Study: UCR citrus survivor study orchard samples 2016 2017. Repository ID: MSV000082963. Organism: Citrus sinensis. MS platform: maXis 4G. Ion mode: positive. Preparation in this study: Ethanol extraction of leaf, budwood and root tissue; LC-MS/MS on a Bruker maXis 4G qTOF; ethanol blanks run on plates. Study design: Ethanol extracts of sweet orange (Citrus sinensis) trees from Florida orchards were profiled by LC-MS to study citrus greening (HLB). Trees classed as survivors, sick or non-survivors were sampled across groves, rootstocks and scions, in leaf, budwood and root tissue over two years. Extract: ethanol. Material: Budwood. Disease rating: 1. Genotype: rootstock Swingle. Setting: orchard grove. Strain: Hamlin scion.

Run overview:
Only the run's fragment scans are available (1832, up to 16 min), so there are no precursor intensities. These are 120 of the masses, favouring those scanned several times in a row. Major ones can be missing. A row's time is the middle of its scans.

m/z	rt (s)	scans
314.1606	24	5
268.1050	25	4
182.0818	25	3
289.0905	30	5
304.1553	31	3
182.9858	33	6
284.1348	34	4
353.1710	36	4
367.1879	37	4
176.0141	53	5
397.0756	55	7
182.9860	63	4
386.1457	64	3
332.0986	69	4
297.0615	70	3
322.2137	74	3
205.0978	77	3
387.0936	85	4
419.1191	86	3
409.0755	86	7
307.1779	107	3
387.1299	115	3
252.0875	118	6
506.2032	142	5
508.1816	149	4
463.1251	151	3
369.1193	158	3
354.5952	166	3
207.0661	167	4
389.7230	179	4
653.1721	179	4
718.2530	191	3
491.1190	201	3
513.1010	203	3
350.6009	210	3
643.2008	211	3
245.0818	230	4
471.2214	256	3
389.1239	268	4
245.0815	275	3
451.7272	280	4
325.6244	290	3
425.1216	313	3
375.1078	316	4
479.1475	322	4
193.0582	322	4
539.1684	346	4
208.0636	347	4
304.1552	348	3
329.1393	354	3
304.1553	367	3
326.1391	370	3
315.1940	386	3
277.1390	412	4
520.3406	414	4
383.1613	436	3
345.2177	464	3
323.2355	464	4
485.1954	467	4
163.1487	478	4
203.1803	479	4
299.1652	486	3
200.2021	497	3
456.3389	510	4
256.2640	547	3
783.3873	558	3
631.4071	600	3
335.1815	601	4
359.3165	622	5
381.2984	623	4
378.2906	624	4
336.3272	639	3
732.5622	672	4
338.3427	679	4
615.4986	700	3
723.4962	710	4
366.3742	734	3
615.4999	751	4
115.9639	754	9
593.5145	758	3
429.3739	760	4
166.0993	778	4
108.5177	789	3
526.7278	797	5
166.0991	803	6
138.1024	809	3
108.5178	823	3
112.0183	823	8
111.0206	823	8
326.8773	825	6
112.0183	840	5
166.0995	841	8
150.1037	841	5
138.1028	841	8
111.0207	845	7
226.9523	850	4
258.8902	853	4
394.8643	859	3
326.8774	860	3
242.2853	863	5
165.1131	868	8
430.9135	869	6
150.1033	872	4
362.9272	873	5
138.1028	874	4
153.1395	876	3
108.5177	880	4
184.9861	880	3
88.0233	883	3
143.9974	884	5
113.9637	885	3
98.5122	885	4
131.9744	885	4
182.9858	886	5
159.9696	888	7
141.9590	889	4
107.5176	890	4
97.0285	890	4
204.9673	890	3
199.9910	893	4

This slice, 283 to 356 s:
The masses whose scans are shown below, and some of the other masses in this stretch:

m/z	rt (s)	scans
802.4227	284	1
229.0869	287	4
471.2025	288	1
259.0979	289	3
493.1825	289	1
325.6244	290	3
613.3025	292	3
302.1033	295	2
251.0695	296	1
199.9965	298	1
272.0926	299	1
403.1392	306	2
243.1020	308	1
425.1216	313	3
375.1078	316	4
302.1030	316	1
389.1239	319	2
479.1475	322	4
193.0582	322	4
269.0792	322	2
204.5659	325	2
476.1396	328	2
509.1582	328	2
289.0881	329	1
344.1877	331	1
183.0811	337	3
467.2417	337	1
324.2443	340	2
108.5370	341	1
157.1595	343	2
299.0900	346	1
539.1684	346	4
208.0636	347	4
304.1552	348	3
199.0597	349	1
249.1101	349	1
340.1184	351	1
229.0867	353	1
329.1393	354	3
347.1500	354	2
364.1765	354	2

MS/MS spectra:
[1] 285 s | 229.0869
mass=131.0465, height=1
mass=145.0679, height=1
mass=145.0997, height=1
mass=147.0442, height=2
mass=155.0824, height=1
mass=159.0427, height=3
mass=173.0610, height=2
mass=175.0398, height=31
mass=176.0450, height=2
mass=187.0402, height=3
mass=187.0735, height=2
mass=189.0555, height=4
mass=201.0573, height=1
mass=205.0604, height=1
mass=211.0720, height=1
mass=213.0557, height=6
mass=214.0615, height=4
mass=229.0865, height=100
C14H13O3+; most likely C14H12O3 as [M+H]+. No structure assigned. (p = 0.94).
Possible structures for C14H12O3 [M+H]+ (probability):
  Seselin, CC1(C)C=Cc2c(ccc3ccc(=O)oc23)O1, p=0.19
  Xanthyletin, CC1(C)C=Cc2cc3ccc(=O)oc3cc2O1, p=0.11
  something else, p=0.70

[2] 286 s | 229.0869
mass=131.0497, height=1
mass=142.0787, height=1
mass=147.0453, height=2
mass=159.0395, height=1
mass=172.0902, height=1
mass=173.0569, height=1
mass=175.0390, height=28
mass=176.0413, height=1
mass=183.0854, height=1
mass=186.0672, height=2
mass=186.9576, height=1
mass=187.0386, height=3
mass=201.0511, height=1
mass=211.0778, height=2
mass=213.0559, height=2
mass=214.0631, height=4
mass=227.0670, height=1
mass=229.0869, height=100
Ion formula C14H13O3+; adduct and structure open. (p = 1.00)

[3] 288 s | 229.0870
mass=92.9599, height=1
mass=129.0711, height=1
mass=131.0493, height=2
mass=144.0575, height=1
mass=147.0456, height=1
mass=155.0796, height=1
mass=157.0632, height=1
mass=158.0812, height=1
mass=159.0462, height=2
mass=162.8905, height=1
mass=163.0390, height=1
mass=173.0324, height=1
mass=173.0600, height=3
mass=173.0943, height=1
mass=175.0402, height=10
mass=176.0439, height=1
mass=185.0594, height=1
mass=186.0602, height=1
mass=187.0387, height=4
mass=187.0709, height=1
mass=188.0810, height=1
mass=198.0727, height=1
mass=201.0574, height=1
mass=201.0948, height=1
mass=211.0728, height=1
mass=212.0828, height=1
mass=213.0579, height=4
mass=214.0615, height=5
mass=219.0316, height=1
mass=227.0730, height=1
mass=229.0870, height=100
C14H13O3+; most likely C14H12O3 as [M+H]+. No structure assigned. (p = 0.94).
Possible structures for C14H12O3 [M+H]+ (probability):
  Seselin, CC1(C)C=Cc2c(ccc3ccc(=O)oc23)O1, p=0.19
  Xanthyletin, CC1(C)C=Cc2cc3ccc(=O)oc3cc2O1, p=0.11
  something else, p=0.70

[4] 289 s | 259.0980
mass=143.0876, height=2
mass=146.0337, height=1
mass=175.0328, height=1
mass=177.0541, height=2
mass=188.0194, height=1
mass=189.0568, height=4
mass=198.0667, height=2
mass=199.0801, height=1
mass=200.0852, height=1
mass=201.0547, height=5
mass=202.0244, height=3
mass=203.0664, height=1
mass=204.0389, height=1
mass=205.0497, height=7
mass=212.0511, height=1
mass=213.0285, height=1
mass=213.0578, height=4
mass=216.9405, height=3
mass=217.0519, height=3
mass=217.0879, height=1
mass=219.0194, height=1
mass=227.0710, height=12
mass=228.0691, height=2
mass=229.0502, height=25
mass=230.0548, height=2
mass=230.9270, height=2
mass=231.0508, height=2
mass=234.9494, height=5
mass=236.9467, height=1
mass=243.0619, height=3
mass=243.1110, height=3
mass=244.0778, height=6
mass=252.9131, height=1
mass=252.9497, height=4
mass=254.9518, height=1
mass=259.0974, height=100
C15H15O4+; most likely C15H14O4 as [M+H]+. No structure assigned. (p = 0.92). Likely class: Coumarins and derivatives.
Possible structures for C15H14O4 [M+H]+ (probability):
  Xanthoxyletin, COc1c2c(cc3oc(=O)ccc13)OC(C)(C)C=C2, p=0.12
  something else, p=0.88

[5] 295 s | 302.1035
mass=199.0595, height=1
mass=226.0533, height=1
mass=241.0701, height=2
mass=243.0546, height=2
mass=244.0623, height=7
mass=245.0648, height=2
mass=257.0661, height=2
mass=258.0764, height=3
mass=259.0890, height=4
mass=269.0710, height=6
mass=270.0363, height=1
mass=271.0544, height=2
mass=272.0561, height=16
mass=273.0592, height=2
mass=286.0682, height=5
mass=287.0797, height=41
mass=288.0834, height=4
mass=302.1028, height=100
C16H16NO5+; most likely C16H15NO5 as [M+H]+. No structure assigned. (p = 0.95) Likely class: Quinolines and derivatives.

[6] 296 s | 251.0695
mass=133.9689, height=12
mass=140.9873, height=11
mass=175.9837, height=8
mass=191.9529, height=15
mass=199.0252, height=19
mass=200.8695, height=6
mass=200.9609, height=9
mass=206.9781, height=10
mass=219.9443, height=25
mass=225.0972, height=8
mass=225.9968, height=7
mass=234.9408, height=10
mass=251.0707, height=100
Ion formula C14H12NaO3+; adduct and structure open. Another ion of the same compound would help confirm this.

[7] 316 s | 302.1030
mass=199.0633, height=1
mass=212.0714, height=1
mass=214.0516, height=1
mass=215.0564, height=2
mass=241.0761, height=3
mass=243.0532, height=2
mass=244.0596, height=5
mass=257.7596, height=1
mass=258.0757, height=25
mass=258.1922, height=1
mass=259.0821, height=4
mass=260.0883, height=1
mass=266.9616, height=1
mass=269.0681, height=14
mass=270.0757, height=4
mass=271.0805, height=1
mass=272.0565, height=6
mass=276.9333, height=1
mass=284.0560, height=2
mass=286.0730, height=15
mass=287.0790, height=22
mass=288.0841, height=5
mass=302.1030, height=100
C16H16NO5+; most likely C16H15NO5 as [M+H]+. No structure assigned. (p = 0.99). Likely class: Quinolines and derivatives.
Possible structures for C16H15NO5 [M+H]+ (probability):
  Citpressine I, COc1cc(O)c2c(=O)c3ccc(O)c(OC)c3n(C)c2c1, p=0.22
  1-hydroxy-3,5,6-trimethoxy-10H-acridin-9-one, COc1cc(O)c2c(=O)c3ccc(OC)c(OC)c3[nH]c2c1, p=0.04
  grandisine I, COc1cc(O)c2c(=O)c3ccc(OC)c(O)c3n(C)c2c1, p=0.04
  something else, p=0.70

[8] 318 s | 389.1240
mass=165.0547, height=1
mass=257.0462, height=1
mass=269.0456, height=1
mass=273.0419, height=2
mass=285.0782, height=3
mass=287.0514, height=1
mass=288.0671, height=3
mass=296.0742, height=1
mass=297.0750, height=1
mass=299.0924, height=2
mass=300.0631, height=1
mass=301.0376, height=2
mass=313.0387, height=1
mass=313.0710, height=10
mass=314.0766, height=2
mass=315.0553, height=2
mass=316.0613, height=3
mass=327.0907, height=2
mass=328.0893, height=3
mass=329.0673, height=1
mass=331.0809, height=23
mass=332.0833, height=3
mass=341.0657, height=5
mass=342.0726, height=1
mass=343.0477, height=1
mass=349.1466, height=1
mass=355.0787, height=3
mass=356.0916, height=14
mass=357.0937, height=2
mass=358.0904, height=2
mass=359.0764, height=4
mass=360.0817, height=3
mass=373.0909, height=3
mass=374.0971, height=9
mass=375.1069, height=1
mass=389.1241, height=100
Level 3: C20H20O8 | [M+H]+ | Artemetin or isomer | COc1ccc(-c2oc3cc(OC)c(OC)c(O)c3c(=O)c2OC)cc1OC. Class: Phenylpropanoids and polyketides > Flavonoids.

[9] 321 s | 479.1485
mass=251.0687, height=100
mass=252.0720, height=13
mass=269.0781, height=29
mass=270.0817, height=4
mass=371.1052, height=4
Ion formula C28H24NaO6+; adduct and structure open. (p = 0.99) Likely class: Coumarins and derivatives.

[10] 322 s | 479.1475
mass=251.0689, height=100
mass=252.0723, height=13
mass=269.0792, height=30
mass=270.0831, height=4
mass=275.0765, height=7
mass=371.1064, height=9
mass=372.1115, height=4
Ion formula C28H24NaO6+; adduct and structure open. (p = 0.99)

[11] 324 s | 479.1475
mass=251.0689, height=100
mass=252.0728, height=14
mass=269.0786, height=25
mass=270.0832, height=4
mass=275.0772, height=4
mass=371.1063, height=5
Ion formula C28H24NaO6+; adduct and structure open. (p = 0.99) Likely class: Coumarins and derivatives.

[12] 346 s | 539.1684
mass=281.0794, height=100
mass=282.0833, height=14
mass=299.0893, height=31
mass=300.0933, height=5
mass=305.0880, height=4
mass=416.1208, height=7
Ion formula C30H28NaO8+; adduct and structure open. (p = 0.99)

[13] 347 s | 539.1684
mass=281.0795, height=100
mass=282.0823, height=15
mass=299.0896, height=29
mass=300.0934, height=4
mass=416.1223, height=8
Ion formula C30H28NaO8+; adduct and structure open. (p = 0.99)

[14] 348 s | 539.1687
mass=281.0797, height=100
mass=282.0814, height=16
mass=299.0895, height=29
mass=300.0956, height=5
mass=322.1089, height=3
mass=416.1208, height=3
Ion formula C30H28NaO8+; adduct and structure open. (p = 0.99)

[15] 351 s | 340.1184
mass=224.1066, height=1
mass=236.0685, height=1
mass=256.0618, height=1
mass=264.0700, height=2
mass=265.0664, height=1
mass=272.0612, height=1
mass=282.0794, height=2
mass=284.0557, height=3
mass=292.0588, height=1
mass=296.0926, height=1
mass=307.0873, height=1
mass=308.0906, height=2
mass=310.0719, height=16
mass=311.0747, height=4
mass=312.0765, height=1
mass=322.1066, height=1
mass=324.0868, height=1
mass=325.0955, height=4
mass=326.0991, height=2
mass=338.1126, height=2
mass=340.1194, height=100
C19H18NO5+; most likely C19H17NO5 as [M+H]+. No structure assigned. (p = 0.99). Likely class: Quinolines and derivatives.
Possible structures for C19H17NO5 [M+H]+ (probability):
  COc1c(O)ccc2c(=O)c3c(O)cc4c(c3[nH]c12)C=CC(C)(C)O4, p=0.20
  Citracridone III, Cn1c2c(O)c(O)ccc2c(=O)c2c(O)cc3c(c21)C=CC(C)(C)O3, p=0.05
  something else, p=0.75

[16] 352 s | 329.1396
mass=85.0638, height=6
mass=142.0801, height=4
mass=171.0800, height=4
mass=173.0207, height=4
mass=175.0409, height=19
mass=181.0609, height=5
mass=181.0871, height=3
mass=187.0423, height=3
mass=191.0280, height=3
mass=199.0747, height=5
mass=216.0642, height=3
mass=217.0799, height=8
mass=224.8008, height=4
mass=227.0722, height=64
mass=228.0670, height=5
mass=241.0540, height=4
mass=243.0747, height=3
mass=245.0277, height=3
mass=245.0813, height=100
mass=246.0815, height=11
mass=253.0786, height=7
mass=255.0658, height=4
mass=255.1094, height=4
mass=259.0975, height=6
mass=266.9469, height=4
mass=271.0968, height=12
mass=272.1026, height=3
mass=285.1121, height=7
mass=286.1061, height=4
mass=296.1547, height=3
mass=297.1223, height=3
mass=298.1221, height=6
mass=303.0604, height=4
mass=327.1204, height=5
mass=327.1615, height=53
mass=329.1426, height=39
Ion formula C19H21O5+; adduct and structure open. (p = 0.99)

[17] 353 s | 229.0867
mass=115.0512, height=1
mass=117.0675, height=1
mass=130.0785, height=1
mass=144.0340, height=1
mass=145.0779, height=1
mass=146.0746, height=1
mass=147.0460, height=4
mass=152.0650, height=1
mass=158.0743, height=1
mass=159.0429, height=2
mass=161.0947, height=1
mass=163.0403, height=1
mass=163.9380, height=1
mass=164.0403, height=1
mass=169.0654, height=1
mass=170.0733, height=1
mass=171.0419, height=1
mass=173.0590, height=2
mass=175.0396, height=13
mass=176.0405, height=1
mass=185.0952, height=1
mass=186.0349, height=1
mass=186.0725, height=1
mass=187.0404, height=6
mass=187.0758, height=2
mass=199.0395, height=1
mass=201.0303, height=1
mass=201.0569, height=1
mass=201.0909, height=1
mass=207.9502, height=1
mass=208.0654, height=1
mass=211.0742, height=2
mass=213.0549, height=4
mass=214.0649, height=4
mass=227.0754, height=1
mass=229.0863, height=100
Ion formula C14H13O3+; adduct and structure open. (p = 1.00)

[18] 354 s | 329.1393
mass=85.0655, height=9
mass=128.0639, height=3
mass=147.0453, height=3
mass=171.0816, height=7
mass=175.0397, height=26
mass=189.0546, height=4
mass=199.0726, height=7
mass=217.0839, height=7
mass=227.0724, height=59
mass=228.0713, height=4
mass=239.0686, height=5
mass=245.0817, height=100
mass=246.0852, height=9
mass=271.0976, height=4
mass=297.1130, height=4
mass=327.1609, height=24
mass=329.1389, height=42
Ion formula C19H21O5+; adduct and structure open. (p = 1.00). Likely class: Coumarins and derivatives.
Possible structures for C19H22O6 [M+H-H2O]+ (probability):
  CC(C)CC(=O)OC1C(O)c2c(ccc3ccc(=O)oc23)OC1(C)C, p=0.13
  something else, p=0.87

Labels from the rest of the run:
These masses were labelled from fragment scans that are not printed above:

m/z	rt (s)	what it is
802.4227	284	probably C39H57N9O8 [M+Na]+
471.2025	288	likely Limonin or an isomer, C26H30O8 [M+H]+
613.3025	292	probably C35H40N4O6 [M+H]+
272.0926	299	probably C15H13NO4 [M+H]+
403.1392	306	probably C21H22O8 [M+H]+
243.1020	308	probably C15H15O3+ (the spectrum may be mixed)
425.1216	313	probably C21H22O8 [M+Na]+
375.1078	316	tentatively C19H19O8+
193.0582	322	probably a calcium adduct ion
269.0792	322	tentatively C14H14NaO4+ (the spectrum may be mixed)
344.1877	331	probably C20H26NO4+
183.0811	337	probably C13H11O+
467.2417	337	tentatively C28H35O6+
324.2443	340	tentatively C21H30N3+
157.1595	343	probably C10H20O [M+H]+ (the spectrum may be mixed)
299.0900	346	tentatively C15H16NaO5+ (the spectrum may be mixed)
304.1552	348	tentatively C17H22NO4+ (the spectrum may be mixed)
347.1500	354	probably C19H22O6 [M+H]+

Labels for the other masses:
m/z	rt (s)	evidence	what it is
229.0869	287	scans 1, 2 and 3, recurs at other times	probably C14H12O3 [M+H]+ (perhaps background, or a peak's tail)
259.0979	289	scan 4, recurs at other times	probably C15H14O4 [M+H]+ (perhaps background, or a peak's tail)
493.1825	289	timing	probably [M+Na]+ of the molecule that gives 471.2025 (likely Limonin or an isomer)
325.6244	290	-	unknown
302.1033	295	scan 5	probably C16H15NO5 [M+H]+
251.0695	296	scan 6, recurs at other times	probably C14H12NaO3+ (perhaps background, or a peak's tail)
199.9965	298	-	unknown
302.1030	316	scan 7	probably C16H15NO5 [M+H]+
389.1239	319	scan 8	tentatively Artemetin or an isomer, C20H20O8 [M+H]+
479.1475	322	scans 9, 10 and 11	C28H24NaO6+
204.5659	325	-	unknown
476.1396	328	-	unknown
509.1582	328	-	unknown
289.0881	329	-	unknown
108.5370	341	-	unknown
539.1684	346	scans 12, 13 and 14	C30H28NaO8+
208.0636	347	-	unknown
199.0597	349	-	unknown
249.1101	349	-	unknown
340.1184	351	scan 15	probably C19H17NO5 [M+H]+
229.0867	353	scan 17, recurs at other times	C14H13O3+ (perhaps background, or a peak's tail)
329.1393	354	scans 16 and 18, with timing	probably [M+H-H2O]+ of the molecule that gives 347.1500 (C19H22O6)
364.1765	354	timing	probably [M+NH4]+ of the molecule that gives 347.1500 (C19H22O6)

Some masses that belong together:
- At 288 s, 2 masses probably come from one molecule, likely Limonin or an isomer (C26H30O8): 471.2025 [M+H]+ and 493.1825 [M+Na]+.
- At 354 s, 3 masses probably come from one molecule, C19H22O6: 347.1500 [M+H]+, 364.1765 [M+NH4]+ and 329.1393 [M+H-H2O]+.